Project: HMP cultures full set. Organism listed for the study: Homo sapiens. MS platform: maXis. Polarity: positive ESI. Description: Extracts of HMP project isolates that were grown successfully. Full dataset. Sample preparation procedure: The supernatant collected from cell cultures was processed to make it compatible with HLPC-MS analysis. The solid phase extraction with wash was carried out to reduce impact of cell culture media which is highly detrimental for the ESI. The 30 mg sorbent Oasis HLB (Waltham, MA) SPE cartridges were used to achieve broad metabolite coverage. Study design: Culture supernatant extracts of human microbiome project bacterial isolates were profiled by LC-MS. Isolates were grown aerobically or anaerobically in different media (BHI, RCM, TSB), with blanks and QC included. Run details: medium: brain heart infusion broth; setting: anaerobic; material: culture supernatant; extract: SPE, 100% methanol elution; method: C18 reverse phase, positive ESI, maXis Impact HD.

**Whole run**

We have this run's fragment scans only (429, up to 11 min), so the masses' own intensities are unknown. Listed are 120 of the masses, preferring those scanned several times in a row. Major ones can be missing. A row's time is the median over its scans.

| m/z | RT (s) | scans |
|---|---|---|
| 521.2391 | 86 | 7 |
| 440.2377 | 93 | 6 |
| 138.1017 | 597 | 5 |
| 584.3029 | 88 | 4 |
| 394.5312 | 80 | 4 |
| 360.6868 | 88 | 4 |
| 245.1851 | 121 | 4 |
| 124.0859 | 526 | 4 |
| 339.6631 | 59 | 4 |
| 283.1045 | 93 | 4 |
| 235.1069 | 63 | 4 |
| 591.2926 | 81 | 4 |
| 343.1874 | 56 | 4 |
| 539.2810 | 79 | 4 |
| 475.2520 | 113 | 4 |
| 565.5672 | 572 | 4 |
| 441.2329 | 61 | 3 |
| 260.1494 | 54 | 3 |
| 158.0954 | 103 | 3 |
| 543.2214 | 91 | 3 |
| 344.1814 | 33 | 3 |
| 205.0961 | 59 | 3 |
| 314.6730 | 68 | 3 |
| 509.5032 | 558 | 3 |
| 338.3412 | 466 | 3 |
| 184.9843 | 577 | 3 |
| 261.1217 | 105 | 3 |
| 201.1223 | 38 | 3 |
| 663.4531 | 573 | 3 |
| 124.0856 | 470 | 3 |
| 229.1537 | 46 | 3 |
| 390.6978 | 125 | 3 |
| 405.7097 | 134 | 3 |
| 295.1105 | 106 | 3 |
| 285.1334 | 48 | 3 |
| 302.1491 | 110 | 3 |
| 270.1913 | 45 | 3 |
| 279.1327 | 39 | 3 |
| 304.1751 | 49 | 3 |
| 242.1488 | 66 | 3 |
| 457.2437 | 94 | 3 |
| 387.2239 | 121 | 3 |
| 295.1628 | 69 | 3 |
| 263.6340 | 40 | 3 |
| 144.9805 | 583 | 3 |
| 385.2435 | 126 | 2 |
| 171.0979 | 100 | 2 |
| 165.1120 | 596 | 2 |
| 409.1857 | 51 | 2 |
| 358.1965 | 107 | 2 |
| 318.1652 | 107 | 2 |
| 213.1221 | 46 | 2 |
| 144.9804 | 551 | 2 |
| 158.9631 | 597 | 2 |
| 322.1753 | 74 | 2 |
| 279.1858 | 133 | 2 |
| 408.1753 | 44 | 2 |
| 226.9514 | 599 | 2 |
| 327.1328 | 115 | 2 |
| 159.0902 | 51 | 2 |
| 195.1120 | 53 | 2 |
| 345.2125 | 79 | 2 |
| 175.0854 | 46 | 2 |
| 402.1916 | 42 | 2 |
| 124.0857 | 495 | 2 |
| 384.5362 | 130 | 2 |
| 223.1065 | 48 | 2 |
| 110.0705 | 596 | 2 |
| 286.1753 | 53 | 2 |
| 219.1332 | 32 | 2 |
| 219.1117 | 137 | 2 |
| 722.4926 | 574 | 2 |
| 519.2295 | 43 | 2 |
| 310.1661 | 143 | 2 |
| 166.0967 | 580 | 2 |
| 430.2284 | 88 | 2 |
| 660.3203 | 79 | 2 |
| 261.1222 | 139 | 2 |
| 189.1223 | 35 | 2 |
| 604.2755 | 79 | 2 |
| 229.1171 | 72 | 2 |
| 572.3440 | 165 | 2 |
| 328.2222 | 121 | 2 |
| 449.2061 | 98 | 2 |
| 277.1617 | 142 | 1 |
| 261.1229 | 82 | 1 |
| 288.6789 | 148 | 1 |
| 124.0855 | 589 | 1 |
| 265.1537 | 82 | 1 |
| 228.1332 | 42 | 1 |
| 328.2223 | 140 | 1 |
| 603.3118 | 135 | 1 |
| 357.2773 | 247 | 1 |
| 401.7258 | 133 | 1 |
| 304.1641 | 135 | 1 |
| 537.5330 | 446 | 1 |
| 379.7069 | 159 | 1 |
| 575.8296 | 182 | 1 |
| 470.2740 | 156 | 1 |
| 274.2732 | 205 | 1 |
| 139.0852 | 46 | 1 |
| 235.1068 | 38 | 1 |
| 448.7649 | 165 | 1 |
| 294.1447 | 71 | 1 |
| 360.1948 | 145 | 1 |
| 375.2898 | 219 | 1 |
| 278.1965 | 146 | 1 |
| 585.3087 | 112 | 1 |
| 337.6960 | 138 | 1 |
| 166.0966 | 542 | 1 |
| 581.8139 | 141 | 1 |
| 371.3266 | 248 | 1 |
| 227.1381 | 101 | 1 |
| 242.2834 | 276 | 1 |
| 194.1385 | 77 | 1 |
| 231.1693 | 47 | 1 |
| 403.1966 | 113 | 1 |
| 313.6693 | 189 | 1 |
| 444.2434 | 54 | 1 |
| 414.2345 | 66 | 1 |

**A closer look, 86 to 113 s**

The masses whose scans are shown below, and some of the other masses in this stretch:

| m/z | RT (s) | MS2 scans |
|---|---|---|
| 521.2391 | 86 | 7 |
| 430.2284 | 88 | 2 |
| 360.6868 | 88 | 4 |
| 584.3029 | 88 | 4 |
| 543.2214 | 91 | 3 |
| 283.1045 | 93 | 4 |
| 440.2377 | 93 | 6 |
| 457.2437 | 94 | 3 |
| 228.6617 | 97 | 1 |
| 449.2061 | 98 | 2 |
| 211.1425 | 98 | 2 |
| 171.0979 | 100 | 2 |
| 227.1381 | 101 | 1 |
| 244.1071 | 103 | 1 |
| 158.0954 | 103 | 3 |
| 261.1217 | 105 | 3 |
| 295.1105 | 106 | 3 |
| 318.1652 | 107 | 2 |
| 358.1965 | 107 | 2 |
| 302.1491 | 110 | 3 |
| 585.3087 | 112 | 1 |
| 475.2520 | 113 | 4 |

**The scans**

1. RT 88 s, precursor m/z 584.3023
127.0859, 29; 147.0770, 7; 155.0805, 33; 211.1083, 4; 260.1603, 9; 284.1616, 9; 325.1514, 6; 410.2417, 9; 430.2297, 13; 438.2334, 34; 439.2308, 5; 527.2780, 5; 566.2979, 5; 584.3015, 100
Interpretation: Ion C25H42N7O9+, likely [M+H]+ of C25H41N7O9; structure open. This scan alone may not settle the call. Estimated probability 0.75.
Fragment ions: m/z 584.3015 C25H42N7O9+ precursor | m/z 527.2780 C23H39N6O8+ loss of C2H3NO | m/z 438.2334 C20H32N5O6+ | m/z 211.1083 C10H15N2O3+ | m/z 155.0805 C7H11N2O2+ | m/z 147.0770 C5H11N2O3+ | m/z 127.0859 C6H11N2O+

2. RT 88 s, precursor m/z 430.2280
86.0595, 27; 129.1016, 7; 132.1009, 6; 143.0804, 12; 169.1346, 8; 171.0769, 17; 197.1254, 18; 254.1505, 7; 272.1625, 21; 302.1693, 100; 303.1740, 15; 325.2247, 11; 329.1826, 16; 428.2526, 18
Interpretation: Ion C18H32N5O7+, likely [M+H]+ of C18H31N5O7; structure open. Estimated probability 0.89. Class: Carboxylic acids and derivatives. This scan alone may not settle the call.
Fragment ions: m/z 325.2247 C16H29N4O3+ | m/z 302.1693 C13H24N3O5+ | m/z 197.1254 C5H17N4O4+ | m/z 171.0769 C7H11N2O3+ | m/z 143.0804 C6H11N2O2+ | m/z 132.1009 C6H14NO2+ | m/z 129.1016 C6H13N2O+ | m/z 86.0595 C4H8NO+

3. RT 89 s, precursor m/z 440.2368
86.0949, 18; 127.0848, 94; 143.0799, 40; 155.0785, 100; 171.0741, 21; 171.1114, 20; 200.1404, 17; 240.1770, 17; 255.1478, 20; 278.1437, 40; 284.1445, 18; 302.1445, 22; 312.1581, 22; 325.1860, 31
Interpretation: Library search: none. No confident formula. Small ions: 86.0949 C5H12N+. Possible markers: 86.0949 (leucine or isoleucine immonium).

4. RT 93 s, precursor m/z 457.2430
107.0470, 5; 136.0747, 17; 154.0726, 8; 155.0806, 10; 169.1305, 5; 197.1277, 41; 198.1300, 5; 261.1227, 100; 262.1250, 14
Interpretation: [M+H]+ of C24H32N4O5; a weak lead is Mabetailiamide, CC(C)C1NC(=O)C2CCCN2C(=O)C(Cc2ccc(O)cc2)NC(=O)C2CCCN2C1=O or something close to it. Estimated probability 0.59. Class: Carboxylic acids and derivatives.
Fragment ions: m/z 261.1227 C14H17N2O3+ | m/z 197.1277 C10H17N2O2+ | m/z 155.0806 C7H11N2O2+ | m/z 136.0747 C8H10NO+

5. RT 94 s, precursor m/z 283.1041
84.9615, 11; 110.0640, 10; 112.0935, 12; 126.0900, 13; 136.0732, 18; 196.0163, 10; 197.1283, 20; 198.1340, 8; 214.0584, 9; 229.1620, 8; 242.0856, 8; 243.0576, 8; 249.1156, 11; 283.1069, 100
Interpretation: The ion is C14H16N2NaO3+. This ion alone may not settle the call.

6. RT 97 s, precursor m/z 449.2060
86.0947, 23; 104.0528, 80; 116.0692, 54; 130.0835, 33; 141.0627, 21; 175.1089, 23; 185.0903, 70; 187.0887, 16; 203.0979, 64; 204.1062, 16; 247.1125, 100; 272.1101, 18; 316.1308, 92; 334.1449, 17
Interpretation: [M+H]+ of C18H32N4O7S; probably CSCCC(NC(=O)C(NC(=O)C(N)C(C)O)C(C)O)C(=O)N1CCCC1C(=O)O or a near isomer. Estimated probability 0.75. Class: Carboxylic acids and derivatives.
Fragment ions: m/z 316.1308 C13H22N3O4S+ | m/z 247.1125 C15H19OS+ | m/z 204.1062 C9H18NO2S+ | m/z 187.0887 C8H15N2OS+ | m/z 185.0903 C8H13N2O3+ | m/z 175.1089 C10H13N3+• | m/z 104.0528 C4H10NS+

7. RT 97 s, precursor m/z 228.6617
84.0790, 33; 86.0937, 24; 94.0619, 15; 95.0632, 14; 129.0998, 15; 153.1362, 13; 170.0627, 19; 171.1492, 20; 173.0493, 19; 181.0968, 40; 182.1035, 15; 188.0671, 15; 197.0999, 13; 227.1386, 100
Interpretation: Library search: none. No confident formula.

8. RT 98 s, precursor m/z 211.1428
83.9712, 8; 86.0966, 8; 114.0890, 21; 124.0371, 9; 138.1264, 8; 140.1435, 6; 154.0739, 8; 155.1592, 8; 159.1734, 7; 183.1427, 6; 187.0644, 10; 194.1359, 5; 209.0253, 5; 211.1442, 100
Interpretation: Best ion formula, uncertain: C11H19N2O2+.

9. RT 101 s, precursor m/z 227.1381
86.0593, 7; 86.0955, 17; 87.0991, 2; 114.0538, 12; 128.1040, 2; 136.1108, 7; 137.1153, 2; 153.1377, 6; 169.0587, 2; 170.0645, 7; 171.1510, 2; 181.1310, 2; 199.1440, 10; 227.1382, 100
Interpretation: Ion C11H19N2O3+, likely [M+H]+ of C11H18N2O3; structure open. Estimated probability 0.96. Class: Carboxylic acids and derivatives.
Fragment ions: m/z 227.1382 C11H19N2O3+ precursor | m/z 199.1440 C10H19N2O2+ loss of CO | m/z 153.1377 C9H17N2+ loss of C2H2O3 | m/z 136.1108 C9H14N+ loss of C2H5NO3 | m/z 114.0538 C5H8NO2+ | m/z 86.0955 C5H12N+ | m/z 86.0593 C4H8NO+
Candidates for C11H18N2O3 [M+H]+, with the chance of each: CCC(C)C1NC(=O)C2CC(O)CN2C1=O, p=0.08 | cyclo(L-Leu-L-4-Hyp), CC(C)CC1NC(=O)C2CC(O)CN2C1=O, p=0.06 | not listed, p=0.86

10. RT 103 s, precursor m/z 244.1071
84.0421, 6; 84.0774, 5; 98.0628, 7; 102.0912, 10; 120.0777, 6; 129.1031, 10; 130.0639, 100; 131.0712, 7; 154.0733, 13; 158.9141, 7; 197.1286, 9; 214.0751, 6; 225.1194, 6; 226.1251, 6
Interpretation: Ion C13H14N3O2+, likely [M+H]+ of C13H13N3O2; structure open. This scan alone may not settle the call. Estimated probability 0.77.
Fragment ions: m/z 154.0733 C7H10N2O2+• | m/z 130.0639 C9H8N+

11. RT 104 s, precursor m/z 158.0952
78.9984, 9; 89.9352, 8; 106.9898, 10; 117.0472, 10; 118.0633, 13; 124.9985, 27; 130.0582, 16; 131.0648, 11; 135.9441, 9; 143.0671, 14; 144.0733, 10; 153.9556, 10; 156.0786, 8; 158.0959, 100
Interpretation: Best ion formula, uncertain: C11H12N+. This scan alone may not settle the call.

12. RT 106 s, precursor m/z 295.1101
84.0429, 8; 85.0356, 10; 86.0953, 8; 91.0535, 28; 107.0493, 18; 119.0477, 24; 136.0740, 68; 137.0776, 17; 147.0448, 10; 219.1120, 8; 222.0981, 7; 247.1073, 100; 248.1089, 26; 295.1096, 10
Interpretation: Best ion formula, uncertain: C14H19N2O3S+. Estimated probability 0.65. Class: Carboxylic acids and derivatives.
Fragment ions: m/z 295.1096 C14H19N2O3S+ precursor | m/z 247.1073 C13H15N2O3+ loss of CH4S | m/z 219.1120 C12H15N2O2+ loss of C2H4OS | m/z 147.0448 C9H7O2+ | m/z 136.0740 C8H10NO+ | m/z 119.0477 C8H7O+ | m/z 107.0493 C7H7O+ | m/z 91.0535 C7H7+ | m/z 86.0953 C5H12N+ | m/z 84.0429 C4H6NO+
Candidates for C14H18N2O3S [M+H]+, with the chance of each: CSCCC1NC(=O)C(Cc2ccc(O)cc2)NC1=O, p=0.39 | not listed, p=0.61

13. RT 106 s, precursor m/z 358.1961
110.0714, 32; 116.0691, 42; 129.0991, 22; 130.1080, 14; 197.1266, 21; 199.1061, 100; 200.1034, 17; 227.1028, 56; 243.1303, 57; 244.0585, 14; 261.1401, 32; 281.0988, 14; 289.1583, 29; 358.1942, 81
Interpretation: Best ion formula, uncertain: C16H28N3O6+. Estimated probability 0.57.
Fragment ions: m/z 358.1942 C16H28N3O6+ precursor | m/z 227.1028 C10H15N2O4+ | m/z 200.1034 C8H14N3O3+ | m/z 199.1061 C9H15N2O3+ | m/z 197.1266 C10H17N2O2+ | m/z 116.0691 C5H10NO2+ | m/z 110.0714 C5H8N3+
Candidates for C16H27N3O6 [M+H]+, with the chance of each: Pro-Glu-Ile, CCC(C)C(NC(=O)C(CCC(=O)O)NC(=O)C1CCCN1)C(=O)O, p=0.15 | not listed, p=0.85

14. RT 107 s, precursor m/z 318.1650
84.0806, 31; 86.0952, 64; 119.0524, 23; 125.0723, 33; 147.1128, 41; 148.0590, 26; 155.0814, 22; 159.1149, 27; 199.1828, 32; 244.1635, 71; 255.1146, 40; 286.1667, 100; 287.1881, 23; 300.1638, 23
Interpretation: Best ion formula, uncertain: C13H24N3O6+. This scan alone may not settle the call. Some main peaks are unassigned, so the spectrum may be mixed.

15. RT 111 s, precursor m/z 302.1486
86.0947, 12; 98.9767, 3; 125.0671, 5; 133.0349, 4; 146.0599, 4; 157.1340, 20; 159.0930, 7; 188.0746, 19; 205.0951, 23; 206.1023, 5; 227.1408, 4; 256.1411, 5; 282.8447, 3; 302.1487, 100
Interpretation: The ion is C16H20N3O3+. This scan alone may not settle the call.

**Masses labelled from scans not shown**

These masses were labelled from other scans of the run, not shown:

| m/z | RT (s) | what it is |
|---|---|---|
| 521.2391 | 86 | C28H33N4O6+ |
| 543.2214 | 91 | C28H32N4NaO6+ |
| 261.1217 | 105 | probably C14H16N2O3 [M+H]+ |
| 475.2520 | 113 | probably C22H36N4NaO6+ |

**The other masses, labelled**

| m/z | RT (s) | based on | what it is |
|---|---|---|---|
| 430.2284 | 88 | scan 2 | probably C18H31N5O7 [M+H]+ |
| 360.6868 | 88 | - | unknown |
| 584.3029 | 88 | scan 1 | probably C25H41N7O9 [M+H]+ |
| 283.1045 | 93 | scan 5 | probably C14H16N2NaO3+ |
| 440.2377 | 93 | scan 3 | unknown |
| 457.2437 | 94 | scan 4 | tentatively Mabetailiamide or an isomer, C24H32N4O5 [M+H]+ |
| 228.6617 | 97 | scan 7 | unknown |
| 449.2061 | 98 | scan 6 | likely CSCCC(NC(=O)C(NC(=O)C(N)C(C)O)C(C)O)C(=O)N1CCCC1C(=O)O or an isomer, C18H32N4O7S [M+H]+ |
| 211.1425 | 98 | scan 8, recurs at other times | tentatively C11H19N2O2+ (perhaps background, or a peak's tail) |
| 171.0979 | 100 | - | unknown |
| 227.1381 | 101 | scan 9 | probably C11H18N2O3 [M+H]+ |
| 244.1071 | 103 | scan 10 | probably C13H13N3O2 [M+H]+ |
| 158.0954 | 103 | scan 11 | tentatively C11H12N+ |
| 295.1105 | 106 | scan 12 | tentatively C14H19N2O3S+ |
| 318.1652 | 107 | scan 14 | tentatively C13H24N3O6+ (the spectrum may be mixed) |
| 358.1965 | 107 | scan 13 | tentatively C16H28N3O6+ |
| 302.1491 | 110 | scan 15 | probably C16H20N3O3+ |
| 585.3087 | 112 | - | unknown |